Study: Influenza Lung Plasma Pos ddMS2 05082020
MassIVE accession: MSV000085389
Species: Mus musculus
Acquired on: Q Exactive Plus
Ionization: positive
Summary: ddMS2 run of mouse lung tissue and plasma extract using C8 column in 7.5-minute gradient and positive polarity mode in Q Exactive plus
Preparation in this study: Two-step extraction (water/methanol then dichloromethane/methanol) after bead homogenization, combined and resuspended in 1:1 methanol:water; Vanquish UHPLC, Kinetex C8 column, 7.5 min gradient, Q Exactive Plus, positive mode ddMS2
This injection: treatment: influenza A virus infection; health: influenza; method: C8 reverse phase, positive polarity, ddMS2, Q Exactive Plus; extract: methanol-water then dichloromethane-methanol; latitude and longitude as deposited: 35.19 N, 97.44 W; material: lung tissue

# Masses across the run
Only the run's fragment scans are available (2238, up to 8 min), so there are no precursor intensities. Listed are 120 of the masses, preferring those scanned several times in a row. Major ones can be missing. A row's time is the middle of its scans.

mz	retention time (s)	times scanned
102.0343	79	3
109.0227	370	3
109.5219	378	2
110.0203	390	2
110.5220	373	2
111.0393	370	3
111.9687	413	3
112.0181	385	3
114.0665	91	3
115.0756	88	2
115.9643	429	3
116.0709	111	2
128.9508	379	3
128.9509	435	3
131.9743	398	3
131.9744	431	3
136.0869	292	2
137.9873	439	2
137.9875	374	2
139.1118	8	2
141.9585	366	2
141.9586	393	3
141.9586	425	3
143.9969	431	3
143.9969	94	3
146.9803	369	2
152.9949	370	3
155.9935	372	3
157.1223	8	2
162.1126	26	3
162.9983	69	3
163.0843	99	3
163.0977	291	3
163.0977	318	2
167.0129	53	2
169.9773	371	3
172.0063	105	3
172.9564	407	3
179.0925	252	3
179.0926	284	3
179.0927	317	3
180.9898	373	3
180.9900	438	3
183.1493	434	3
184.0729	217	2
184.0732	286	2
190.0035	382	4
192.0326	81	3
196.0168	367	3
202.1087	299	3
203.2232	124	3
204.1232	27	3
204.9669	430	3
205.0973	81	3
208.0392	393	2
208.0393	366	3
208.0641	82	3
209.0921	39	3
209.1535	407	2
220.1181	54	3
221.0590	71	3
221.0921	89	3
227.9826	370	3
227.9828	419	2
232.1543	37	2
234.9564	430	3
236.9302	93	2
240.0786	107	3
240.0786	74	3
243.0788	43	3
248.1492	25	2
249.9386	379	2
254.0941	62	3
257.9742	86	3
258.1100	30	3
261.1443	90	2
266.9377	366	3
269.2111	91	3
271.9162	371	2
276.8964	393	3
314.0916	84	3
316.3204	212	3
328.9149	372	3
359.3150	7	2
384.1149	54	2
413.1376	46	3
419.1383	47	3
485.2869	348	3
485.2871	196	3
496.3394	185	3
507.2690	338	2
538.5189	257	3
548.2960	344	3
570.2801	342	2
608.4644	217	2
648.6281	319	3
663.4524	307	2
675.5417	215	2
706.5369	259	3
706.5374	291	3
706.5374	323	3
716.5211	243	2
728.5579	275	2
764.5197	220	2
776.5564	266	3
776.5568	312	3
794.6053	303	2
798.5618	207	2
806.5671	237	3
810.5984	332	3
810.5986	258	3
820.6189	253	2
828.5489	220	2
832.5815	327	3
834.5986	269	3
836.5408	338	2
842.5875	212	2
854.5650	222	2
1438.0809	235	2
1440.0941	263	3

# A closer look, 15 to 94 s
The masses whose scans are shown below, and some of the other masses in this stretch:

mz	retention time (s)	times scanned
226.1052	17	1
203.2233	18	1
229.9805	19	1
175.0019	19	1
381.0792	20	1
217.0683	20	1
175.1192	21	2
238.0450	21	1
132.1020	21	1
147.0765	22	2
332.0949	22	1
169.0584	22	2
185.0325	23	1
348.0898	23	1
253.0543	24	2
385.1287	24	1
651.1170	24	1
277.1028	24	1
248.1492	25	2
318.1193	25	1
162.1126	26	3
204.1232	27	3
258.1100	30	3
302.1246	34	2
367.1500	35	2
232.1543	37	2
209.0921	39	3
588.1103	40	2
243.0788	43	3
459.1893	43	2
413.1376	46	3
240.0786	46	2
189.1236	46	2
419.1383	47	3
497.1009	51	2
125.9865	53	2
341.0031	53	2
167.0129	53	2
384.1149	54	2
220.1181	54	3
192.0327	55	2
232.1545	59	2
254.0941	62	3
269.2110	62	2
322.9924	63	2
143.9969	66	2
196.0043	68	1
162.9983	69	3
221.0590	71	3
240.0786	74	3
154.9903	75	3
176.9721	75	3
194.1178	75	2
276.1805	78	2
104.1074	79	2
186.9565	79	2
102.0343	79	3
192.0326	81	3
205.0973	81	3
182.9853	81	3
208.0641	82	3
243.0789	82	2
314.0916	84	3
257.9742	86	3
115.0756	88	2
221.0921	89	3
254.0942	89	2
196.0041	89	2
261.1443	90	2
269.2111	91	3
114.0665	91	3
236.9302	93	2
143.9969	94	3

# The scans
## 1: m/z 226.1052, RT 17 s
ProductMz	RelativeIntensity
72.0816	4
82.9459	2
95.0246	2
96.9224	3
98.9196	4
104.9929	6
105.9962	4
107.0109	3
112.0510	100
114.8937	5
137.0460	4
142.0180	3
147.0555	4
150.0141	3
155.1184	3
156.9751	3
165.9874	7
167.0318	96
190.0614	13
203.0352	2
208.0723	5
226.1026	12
Likely Acetylcarnitine, CC(=O)OC(CC(=O)O)C[N+](C)(C)C (C9H17NO4, [M+Na]+). A better scan would help confirm this.
Annotated peaks:
- m/z 167.0318 C6H8NaO4+ (C3H9N lost)
- m/z 72.0816 C4H10N+ (C5H7NaO4 lost)
Ranked candidates for C9H18NO4 [M+Na]+:
- Acetylcarnitine, CC(=O)OC(CC(=O)O)C[N+](C)(C)C, p=0.73
- none of these, p=0.27

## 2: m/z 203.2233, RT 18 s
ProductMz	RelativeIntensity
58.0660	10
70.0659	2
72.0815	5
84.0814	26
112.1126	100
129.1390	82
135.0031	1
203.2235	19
Composition C10H27N4+; not identified further. Class: Organonitrogen compounds.
Annotated peaks:
- m/z 203.2235 C10H27N4+ precursor
- m/z 129.1390 C7H17N2+ (C3H10N2 lost)
- m/z 84.0814 C5H10N+
- m/z 72.0815 C4H10N+ (C6H17N3 lost)
- m/z 58.0660 C3H8N+ (C7H19N3 lost)

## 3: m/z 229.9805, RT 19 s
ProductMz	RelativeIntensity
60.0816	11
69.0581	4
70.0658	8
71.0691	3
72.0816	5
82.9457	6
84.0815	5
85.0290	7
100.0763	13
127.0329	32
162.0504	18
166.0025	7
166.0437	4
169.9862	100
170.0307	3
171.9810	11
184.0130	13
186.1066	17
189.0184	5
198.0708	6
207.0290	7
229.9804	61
No confident match or formula.

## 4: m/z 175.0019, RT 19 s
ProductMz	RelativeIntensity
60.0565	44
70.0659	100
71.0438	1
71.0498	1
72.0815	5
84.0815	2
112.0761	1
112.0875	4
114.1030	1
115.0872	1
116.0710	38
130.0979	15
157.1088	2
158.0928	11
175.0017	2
No annotation.

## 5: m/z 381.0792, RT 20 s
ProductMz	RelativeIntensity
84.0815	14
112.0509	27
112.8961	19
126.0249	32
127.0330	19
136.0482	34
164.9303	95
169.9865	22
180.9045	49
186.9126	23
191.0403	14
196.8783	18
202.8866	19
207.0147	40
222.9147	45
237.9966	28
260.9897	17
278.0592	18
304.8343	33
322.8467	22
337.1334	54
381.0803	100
Reads as inorganic or metal-containing ion.

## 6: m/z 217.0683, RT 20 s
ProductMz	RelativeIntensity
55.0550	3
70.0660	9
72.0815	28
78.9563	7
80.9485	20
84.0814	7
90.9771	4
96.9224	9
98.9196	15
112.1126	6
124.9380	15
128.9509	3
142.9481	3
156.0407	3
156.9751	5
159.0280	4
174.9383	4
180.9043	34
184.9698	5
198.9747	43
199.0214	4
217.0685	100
Reads as inorganic or metal-containing ion. A better scan would help confirm this.

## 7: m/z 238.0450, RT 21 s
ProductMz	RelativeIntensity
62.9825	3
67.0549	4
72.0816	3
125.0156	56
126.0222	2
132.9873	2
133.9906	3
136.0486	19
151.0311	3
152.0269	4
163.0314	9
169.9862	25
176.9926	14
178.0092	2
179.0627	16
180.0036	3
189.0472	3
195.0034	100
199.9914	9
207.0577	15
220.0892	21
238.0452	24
Composition C5H14NNaO6P+; not identified further. A better scan would help confirm this.

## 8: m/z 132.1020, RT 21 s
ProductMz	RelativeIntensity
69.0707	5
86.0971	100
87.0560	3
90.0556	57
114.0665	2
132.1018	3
Tentatively Leucine, CC(C)CC(N)C(=O)O or a related isomer (C6H13NO2, [M+H]+). Class: Carboxylic acids and derivatives.
Annotated peaks:
- m/z 132.1018 C6H14NO2+ precursor
- m/z 90.0556 C3H8NO2+ (C3H6 lost)
- m/z 86.0971 C5H12N+ (CH2O2 lost)
- m/z 69.0707 C5H9+ (CH5NO2 lost)

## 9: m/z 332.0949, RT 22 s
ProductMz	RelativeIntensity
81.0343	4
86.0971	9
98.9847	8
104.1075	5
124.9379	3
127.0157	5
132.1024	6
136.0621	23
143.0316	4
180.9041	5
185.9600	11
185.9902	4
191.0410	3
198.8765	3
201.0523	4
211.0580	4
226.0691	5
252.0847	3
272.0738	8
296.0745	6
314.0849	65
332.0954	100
[M+Na]+ of C11H19NO9; best candidate, uncertain: N-acetylneuraminate, CC(=O)NC1C(O)CC(O)(C(=O)O)OC1C(O)C(O)CO.
Annotated peaks:
- m/z 332.0954 C11H19NNaO9+ precursor
- m/z 314.0849 C11H17NNaO8+ (H2O lost)
- m/z 252.0847 C10H15NNaO5+ (CH4O4 lost)
- m/z 226.0691 C8H13NNaO5+ (C3H6O4 lost)
- m/z 211.0580 C8H12NaO5+ (C3H7NO4 lost)
- m/z 143.0316 C4H8NaO4+ (C7H11NO5 lost)
- m/z 136.0621 C4H10NO4+ (C7H9NaO5 lost)
- m/z 132.1024 C6H14NO2+ (C5H5NaO7 lost)
- m/z 104.1075 C5H14NO+
- m/z 86.0971 C5H12N+
- m/z 81.0343 C5H5O+
Ranked candidates for C11H19NO9 [M+Na]+:
- N-acetylneuraminate, CC(=O)NC1C(O)CC(O)(C(=O)O)OC1C(O)C(O)CO, p=0.60
- Aceneuramic acid, CC(=O)NC(C(O)CC(=O)C(=O)O)C(O)C(O)C(O)CO, p=0.06
- CC(=O)NC(O)(CC(=O)C(=O)O)CC(O)C(O)C(O)CO, p=0.04
- CC(=O)NC1CC(O)(C(=O)O)OC(C(O)C(O)CO)C1O, p=0.03
- none of these, p=0.27

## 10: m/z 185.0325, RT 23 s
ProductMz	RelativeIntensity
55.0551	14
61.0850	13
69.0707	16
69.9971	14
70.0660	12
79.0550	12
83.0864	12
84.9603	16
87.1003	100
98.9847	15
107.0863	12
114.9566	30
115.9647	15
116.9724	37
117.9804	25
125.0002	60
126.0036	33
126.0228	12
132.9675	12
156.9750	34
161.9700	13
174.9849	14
Tentative composition C5H10KN2O3+. Another ion of the same compound would help confirm this.

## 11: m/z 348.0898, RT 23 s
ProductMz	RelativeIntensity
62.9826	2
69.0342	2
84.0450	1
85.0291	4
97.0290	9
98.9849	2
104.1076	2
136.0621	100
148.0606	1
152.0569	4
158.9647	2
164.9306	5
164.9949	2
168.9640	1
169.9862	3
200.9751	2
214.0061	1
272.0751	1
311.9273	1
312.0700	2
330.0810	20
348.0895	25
Likely N-Glycolylneuraminic acid, O=C(CO)NC1C(O)CC(O)(C(=O)O)OC1C(O)C(O)CO (C11H19NO10, [M+Na]+). Class: Organooxygen compounds.
Annotated peaks:
- m/z 348.0895 C11H19NNaO10+ precursor
- m/z 330.0810 C11H17NNaO9+ (H2O lost)
- m/z 152.0569 C4H10NO5+ (C7H9NaO5 lost)
- m/z 136.0621 C4H10NO4+
- m/z 97.0290 C5H5O2+
Ranked candidates for C11H19NO10 [M+Na]+:
- N-Glycolylneuraminic acid, O=C(CO)NC1C(O)CC(O)(C(=O)O)OC1C(O)C(O)CO, p=0.81
- none of these, p=0.19

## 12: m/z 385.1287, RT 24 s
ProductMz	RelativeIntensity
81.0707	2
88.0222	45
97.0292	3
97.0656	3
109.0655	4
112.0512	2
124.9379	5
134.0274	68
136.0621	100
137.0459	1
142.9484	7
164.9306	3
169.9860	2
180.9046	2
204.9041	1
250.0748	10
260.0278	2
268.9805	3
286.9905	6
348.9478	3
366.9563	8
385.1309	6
Likely S-adenosylhomocysteine, Nc1ncnc2c1ncn2C1OC(CSCCC(N)C(=O)O)C(O)C1O (C14H20N6O5S, [M+H]+). Class: 5'-deoxyribonucleosides.
Annotated peaks:
- m/z 385.1309 C14H21N6O5S+ precursor
- m/z 134.0274 C4H8NO2S+ (*SCCC(N)C(=O)O)
- m/z 88.0222 C3H6NS+
Ranked candidates for C14H20N6O5S [M+H]+:
- S-adenosylhomocysteine, Nc1ncnc2c1ncn2C1OC(CSCCC(N)C(=O)O)C(O)C1O, p=0.89
- none of these, p=0.11

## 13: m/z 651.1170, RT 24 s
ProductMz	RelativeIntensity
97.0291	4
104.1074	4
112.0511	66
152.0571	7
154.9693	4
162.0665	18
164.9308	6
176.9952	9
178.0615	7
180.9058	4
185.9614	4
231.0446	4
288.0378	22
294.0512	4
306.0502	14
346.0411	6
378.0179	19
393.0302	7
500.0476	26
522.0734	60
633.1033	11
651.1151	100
Fragments with one fitting formula: 112.0511 C4H6N3O+, 104.1074 C5H14NO+, 97.0291 C5H5O2+.

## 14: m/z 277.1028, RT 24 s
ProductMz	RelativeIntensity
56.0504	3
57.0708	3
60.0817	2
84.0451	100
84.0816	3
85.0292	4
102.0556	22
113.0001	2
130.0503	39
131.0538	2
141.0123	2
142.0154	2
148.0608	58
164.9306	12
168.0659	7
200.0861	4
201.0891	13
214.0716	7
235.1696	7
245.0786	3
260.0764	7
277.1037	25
Likely .gamma.-Glutamyl-L-glutamic Acid, NC(CCC(=O)NC(CCC(=O)O)C(=O)O)C(=O)O (C10H16N2O7, [M+H]+). Class: Carboxylic acids and derivatives.
Annotated peaks:
- m/z 277.1037 C10H17N2O7+ precursor
- m/z 214.0716 C9H12NO5+ (CH5NO2 lost)
- m/z 168.0659 C8H10NO3+ (C2H7NO4 lost)
- m/z 148.0608 C5H10NO4+ (*NC(CCC(=O)O)C(=O)O)
- m/z 130.0503 C5H8NO3+ (*C(=O)CCC(N)C(=O)O)
- m/z 102.0556 C4H8NO2+ (*CCC(N)C(=O)O)
- m/z 84.0451 C4H6NO+ (C6H11NO6 lost)
Ranked candidates for C10H16N2O7 [M+H]+:
- .gamma.-Glutamyl-L-glutamic Acid, NC(CCC(=O)NC(CCC(=O)O)C(=O)O)C(=O)O, p=0.81
- Glu-glu, NC(CCC(=O)O)C(=O)NC(CCC(=O)O)C(=O)O, p=0.05
- none of these, p=0.14

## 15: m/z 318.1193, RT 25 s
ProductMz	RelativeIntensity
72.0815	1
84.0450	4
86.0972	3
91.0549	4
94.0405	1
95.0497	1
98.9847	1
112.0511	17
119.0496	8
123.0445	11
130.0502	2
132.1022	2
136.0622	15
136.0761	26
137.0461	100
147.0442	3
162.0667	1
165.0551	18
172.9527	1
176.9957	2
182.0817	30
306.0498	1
Formula candidates: C14H16N5O4+, score 0.40. Fragments with one fitting formula: 112.0511 C4H6N3O+.

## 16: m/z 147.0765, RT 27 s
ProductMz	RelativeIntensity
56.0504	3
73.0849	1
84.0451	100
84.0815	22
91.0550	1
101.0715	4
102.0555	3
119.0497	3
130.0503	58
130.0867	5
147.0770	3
Putatively Glutamine (C5H10N2O3, [M+H]+): N=C(O)CCC(N)C(=O)O.
Annotated peaks:
- m/z 147.0770 C5H11N2O3+ precursor
- m/z 130.0503 C5H8NO3+ (NH3 lost)
- m/z 102.0555 C4H8NO2+ (CH3NO lost)
- m/z 101.0715 C4H9N2O+ (CH2O2 lost)
- m/z 84.0451 C4H6NO+ (CH5NO2 lost)
- m/z 56.0504 C3H6N+ (C2H5NO3 lost)

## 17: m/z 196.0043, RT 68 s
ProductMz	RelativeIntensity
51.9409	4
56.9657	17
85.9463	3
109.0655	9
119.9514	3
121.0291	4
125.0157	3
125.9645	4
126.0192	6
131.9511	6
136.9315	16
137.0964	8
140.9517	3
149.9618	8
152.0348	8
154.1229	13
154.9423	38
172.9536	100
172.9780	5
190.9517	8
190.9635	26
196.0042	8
Reads as inorganic or metal-containing ion.

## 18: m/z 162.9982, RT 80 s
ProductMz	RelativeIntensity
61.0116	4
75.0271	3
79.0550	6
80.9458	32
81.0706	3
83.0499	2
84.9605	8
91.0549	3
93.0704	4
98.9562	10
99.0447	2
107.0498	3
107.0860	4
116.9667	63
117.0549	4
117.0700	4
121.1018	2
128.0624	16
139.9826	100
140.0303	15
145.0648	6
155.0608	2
Reads as inorganic or metal-containing ion. A better scan would help confirm this.

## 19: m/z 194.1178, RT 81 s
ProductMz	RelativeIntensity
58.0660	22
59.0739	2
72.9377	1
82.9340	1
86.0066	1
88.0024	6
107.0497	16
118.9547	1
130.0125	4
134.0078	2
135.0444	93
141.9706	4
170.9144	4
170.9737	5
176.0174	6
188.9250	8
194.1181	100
[M]+ of C11H16NO2; best candidate, uncertain: (4-carboxyphenyl)methyl-trimethylazanium, C[N+](C)(C)Cc1ccc(C(=O)O)cc1. A better scan would help confirm this.
Annotated peaks:
- m/z 194.1181 C11H16NO2+ precursor
- m/z 135.0444 C8H7O2+ (C3H9N lost)
- m/z 107.0497 C7H7O+ (C4H9NO lost)
- m/z 58.0660 C3H8N+ (C8H8O2 lost)
Ranked candidates for C11H16NO2 [M]+:
- (4-carboxyphenyl)methyl-trimethylazanium, C[N+](C)(C)Cc1ccc(C(=O)O)cc1, p=0.62
- (3-carboxyphenyl)methyl-trimethylazanium, C[N+](C)(C)Cc1cccc(C(=O)O)c1, p=0.03
- none of these, p=0.35

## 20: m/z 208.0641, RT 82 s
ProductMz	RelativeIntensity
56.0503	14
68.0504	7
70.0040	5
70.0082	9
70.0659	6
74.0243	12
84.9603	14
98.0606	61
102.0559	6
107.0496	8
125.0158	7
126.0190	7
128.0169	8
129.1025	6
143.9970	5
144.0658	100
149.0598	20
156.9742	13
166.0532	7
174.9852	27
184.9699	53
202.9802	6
[M+H]+ of C7H13NO4S; best candidate, uncertain: N-Acetylmethionine sulfoxide, CC(=O)NC(CCS(C)=O)C(=O)O. Class: Carboxylic acids and derivatives.
Annotated peaks:
- m/z 166.0532 C5H12NO3S+ (C2H2O lost)
- m/z 144.0658 C6H10NO3+ (CH4OS lost)
- m/z 128.0169 C5H6NOS+
- m/z 126.0190 C5H4NO3+
- m/z 107.0496 C7H7O+
- m/z 102.0559 C4H8NO2+ (C3H6O2S lost)
- m/z 98.0606 C5H8NO+ (C2H6O3S lost)
- m/z 74.0243 C2H4NO2+ (C5H10O2S lost)
- m/z 70.0659 C4H8N+ (C3H6O4S lost)
- m/z 68.0504 C4H6N+ (C3H8O4S lost)
- m/z 56.0503 C3H6N+ (C4H8O4S lost)
Ranked candidates for C7H13NO4S [M+H]+:
- N-Acetylmethionine sulfoxide, CC(=O)NC(CCS(C)=O)C(=O)O, p=0.65
- none of these, p=0.35

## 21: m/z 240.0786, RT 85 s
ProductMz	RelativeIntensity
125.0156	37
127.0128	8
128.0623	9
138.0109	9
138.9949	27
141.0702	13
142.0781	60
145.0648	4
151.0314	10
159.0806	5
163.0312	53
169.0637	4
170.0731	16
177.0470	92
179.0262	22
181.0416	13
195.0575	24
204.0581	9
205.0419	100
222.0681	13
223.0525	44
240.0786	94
[M+H]+ of C12H14ClNO2; best candidate, uncertain: Hydroxynorketamine, NC1(c2ccccc2Cl)CCCC(O)C1=O. Class: Benzene and substituted derivatives.
Annotated peaks:
- m/z 240.0786 C12H15ClNO2+ precursor
- m/z 223.0525 C12H12ClO2+ (NH3 lost)
- m/z 205.0419 C12H10ClO+ (H2O + NH3 lost)
- m/z 204.0581 C12H11ClN+ (2 H2O lost)
- m/z 195.0575 C11H12ClO+ (CH3NO lost)
- m/z 181.0416 C10H10ClO+ (C2H5NO lost)
- m/z 179.0262 C10H8ClO+ (C2H7NO lost)
- m/z 177.0470 C11H10Cl+ (CH5NO2 lost)
- m/z 170.0731 C9H13ClN+ (C3H2O2 lost)
- m/z 163.0312 C10H8Cl+ (C2H7NO2 lost)
- m/z 159.0806 C11H11O+ (CH4ClNO lost)
- m/z 151.0314 C9H8Cl+ (C3H7NO2 lost)
- m/z 142.0781 C11H10+•
- m/z 141.0702 C11H9+
- m/z 138.9949 C7H4ClO+ (C5H11NO lost)
- m/z 138.0109 C7H5ClN+ (C5H10O2 lost)
- m/z 125.0156 C7H6Cl+ (C5H9NO2 lost)
Ranked candidates for C12H14ClNO2 [M+H]+:
- Hydroxynorketamine, NC1(c2ccccc2Cl)CCCC(O)C1=O, p=0.70
- 2-amino-2-(2-chlorophenyl)-5-hydroxycyclohexan-1-one, NC1(c2ccccc2Cl)CCC(O)CC1=O, p=0.08
- none of these, p=0.22

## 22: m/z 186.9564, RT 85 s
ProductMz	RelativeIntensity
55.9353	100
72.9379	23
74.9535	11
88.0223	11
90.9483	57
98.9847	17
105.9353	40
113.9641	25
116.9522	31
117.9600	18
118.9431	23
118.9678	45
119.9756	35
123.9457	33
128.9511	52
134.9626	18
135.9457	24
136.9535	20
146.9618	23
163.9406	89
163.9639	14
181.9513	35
Reads as inorganic or metal-containing ion.

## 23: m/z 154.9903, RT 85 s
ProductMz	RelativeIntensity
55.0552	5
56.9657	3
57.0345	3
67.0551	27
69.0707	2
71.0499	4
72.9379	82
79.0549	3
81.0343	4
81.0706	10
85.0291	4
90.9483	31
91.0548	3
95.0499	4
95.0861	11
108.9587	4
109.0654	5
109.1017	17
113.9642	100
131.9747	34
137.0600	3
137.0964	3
Probably not a sample metabolite as such: iron adduct ion, FeC4H7N2O+.

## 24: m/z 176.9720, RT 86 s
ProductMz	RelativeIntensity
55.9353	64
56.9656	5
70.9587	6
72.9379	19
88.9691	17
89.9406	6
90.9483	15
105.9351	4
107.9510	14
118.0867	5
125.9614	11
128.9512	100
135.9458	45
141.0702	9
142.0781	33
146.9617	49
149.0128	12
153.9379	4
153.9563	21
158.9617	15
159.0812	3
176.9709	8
Reads as inorganic or metal-containing ion.

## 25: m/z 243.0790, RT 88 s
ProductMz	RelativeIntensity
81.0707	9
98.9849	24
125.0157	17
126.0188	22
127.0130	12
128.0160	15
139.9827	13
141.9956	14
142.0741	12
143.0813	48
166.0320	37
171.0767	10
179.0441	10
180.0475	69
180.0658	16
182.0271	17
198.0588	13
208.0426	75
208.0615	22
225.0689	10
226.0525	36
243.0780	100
Probably not a sample metabolite as such: iron adduct ion, FeC9H19N2O2+.

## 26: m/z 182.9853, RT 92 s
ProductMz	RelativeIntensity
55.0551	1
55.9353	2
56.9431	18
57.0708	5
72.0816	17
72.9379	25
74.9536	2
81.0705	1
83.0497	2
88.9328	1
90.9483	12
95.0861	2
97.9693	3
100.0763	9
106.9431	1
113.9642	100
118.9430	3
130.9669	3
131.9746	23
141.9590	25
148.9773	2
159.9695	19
Reads as inorganic or metal-containing ion.

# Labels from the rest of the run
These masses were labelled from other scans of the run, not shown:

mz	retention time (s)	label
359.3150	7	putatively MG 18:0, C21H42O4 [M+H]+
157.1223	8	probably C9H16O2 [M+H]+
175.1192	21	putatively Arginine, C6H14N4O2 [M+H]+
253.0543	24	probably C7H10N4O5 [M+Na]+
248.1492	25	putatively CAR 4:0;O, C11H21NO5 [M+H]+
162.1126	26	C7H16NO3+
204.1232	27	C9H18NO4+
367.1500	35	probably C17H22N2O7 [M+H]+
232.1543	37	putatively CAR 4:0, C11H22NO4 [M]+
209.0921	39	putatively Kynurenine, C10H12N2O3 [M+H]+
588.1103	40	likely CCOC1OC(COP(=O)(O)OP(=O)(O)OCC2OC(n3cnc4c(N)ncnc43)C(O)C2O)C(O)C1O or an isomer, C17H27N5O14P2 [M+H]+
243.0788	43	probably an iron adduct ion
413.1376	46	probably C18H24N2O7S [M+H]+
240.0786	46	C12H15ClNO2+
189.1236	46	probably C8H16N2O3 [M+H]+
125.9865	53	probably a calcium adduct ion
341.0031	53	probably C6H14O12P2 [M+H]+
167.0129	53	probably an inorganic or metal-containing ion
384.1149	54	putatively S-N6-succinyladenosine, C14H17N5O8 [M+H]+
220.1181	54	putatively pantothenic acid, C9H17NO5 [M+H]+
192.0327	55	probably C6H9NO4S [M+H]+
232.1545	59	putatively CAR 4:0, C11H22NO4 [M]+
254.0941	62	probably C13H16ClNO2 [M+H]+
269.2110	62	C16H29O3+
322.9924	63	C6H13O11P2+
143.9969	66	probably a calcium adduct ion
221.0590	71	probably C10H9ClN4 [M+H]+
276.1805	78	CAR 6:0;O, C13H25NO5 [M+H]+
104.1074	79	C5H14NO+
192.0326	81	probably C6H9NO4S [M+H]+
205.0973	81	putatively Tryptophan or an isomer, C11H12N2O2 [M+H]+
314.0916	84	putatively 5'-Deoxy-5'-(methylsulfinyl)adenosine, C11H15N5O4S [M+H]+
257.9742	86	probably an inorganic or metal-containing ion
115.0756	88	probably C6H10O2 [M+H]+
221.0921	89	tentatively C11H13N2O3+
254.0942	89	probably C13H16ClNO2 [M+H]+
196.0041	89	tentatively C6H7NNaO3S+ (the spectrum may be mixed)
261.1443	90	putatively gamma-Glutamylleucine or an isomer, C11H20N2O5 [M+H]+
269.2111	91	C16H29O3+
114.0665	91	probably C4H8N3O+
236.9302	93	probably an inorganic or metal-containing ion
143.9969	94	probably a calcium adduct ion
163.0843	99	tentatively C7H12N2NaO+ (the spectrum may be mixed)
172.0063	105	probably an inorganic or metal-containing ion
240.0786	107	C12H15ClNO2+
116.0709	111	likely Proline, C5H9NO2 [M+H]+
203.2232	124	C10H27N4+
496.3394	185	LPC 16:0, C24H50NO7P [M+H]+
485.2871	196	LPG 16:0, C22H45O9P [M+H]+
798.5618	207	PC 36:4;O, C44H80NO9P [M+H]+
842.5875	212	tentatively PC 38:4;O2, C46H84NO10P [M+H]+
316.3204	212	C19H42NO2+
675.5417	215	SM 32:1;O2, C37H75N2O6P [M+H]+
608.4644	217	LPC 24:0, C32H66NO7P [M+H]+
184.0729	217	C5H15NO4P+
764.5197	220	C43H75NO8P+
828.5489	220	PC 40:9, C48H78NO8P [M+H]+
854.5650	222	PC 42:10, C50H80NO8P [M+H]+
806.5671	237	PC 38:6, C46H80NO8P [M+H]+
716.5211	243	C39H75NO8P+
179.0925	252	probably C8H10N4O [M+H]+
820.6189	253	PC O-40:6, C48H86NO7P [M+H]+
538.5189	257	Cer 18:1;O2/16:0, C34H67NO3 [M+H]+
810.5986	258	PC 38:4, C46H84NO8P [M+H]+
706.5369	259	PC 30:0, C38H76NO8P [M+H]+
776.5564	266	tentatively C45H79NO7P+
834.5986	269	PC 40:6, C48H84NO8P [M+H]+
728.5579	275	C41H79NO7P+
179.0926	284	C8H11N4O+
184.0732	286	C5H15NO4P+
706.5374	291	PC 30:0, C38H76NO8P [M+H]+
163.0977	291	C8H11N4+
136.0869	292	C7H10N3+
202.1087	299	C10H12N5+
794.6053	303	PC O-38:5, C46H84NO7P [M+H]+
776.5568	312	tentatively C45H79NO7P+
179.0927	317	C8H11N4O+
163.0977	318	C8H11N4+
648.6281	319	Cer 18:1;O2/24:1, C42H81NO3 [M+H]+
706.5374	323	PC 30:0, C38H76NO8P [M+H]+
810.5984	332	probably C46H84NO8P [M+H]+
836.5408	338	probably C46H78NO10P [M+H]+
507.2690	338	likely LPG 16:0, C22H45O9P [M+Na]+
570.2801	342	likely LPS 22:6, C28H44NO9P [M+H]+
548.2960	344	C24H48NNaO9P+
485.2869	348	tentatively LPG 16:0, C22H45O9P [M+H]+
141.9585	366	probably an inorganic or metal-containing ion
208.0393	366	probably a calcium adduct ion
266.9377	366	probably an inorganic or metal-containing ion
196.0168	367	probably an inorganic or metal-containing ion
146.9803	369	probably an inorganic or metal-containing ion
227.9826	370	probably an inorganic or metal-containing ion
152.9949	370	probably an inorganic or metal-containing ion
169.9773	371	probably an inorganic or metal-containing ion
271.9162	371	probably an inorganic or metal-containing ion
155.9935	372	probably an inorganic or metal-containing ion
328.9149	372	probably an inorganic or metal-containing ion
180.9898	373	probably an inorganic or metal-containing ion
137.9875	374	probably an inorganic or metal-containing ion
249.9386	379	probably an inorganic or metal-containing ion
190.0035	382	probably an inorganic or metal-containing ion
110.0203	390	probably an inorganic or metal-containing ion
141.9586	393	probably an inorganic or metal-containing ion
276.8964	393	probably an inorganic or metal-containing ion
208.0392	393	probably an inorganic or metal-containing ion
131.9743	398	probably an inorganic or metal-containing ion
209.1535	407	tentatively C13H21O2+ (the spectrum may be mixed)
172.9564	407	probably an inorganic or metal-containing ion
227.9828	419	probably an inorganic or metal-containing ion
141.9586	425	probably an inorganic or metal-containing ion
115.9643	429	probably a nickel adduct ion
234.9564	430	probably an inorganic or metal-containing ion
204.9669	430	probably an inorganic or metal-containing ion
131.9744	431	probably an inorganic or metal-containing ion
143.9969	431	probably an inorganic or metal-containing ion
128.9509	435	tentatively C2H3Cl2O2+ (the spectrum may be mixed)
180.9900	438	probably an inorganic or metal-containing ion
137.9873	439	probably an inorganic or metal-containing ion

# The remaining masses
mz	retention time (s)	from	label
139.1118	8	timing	probably [M+H-H2O]+ of the molecule that gives 157.1223 (C9H16O2)
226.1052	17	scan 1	likely Acetylcarnitine, C9H17NO4 [M+Na]+
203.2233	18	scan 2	C10H27N4+
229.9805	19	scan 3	unlabelled
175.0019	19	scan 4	unlabelled
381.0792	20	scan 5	probably an inorganic or metal-containing ion
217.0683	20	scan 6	probably an inorganic or metal-containing ion
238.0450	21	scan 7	probably C5H14NNaO6P+
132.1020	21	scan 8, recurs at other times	tentatively Leucine or an isomer, C6H13NO2 [M+H]+ (perhaps background, or a peak's tail)
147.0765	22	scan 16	putatively Glutamine, C5H10N2O3 [M+H]+
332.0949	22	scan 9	tentatively N-acetylneuraminate, C11H19NO9 [M+Na]+
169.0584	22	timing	probably [M+Na]+ of the molecule that gives 147.0765 (putatively Glutamine)
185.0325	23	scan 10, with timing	probably [M+K]+ of the molecule that gives 147.0765 (putatively Glutamine)
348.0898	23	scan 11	likely N-Glycolylneuraminic acid, C11H19NO10 [M+Na]+
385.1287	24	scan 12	likely S-adenosylhomocysteine, C14H20N6O5S [M+H]+
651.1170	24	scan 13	unlabelled
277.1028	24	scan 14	likely .gamma.-Glutamyl-L-glutamic Acid, C10H16N2O7 [M+H]+
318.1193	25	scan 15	unlabelled
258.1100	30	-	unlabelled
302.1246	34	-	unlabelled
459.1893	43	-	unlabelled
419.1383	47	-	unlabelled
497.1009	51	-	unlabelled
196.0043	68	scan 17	probably an inorganic or metal-containing ion
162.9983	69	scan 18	probably an inorganic or metal-containing ion
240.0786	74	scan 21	tentatively Hydroxynorketamine, C12H14ClNO2 [M+H]+
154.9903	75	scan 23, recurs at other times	probably an iron adduct ion (perhaps background, or a peak's tail)
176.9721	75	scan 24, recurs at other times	probably an inorganic or metal-containing ion (perhaps background, or a peak's tail)
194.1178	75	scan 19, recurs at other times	tentatively (4-carboxyphenyl)methyl-trimethylazanium, C11H16NO2 [M]+, usually a lab contaminant (perhaps background, or a peak's tail)
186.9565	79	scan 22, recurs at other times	probably an inorganic or metal-containing ion (perhaps background, or a peak's tail)
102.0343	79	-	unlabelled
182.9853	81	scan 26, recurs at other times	probably an inorganic or metal-containing ion (perhaps background, or a peak's tail)
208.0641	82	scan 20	tentatively N-Acetylmethionine sulfoxide, C7H13NO4S [M+H]+
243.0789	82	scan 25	probably an iron adduct ion
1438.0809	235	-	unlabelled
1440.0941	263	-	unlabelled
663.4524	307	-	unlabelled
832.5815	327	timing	probably [M+Na]+ of the molecule that gives 810.5984 (C46H84NO8P)
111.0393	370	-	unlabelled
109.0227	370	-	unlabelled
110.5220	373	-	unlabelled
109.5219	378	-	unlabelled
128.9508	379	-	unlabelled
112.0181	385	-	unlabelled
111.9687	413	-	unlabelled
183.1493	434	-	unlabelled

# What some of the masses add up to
- At 8 s, 2 masses probably come from one molecule, C9H16O2: 157.1223 [M+H]+ and 139.1118 [M+H-H2O]+.
- At 22 s, 3 masses probably come from one molecule, putatively Glutamine (C5H10N2O3): 147.0765 [M+H]+, 169.0584 [M+Na]+ and 185.0325 [M+K]+.
- At 332 s, 2 masses probably come from one molecule, C46H84NO8P: 810.5984 [M+H]+ and 832.5815 [M+Na]+.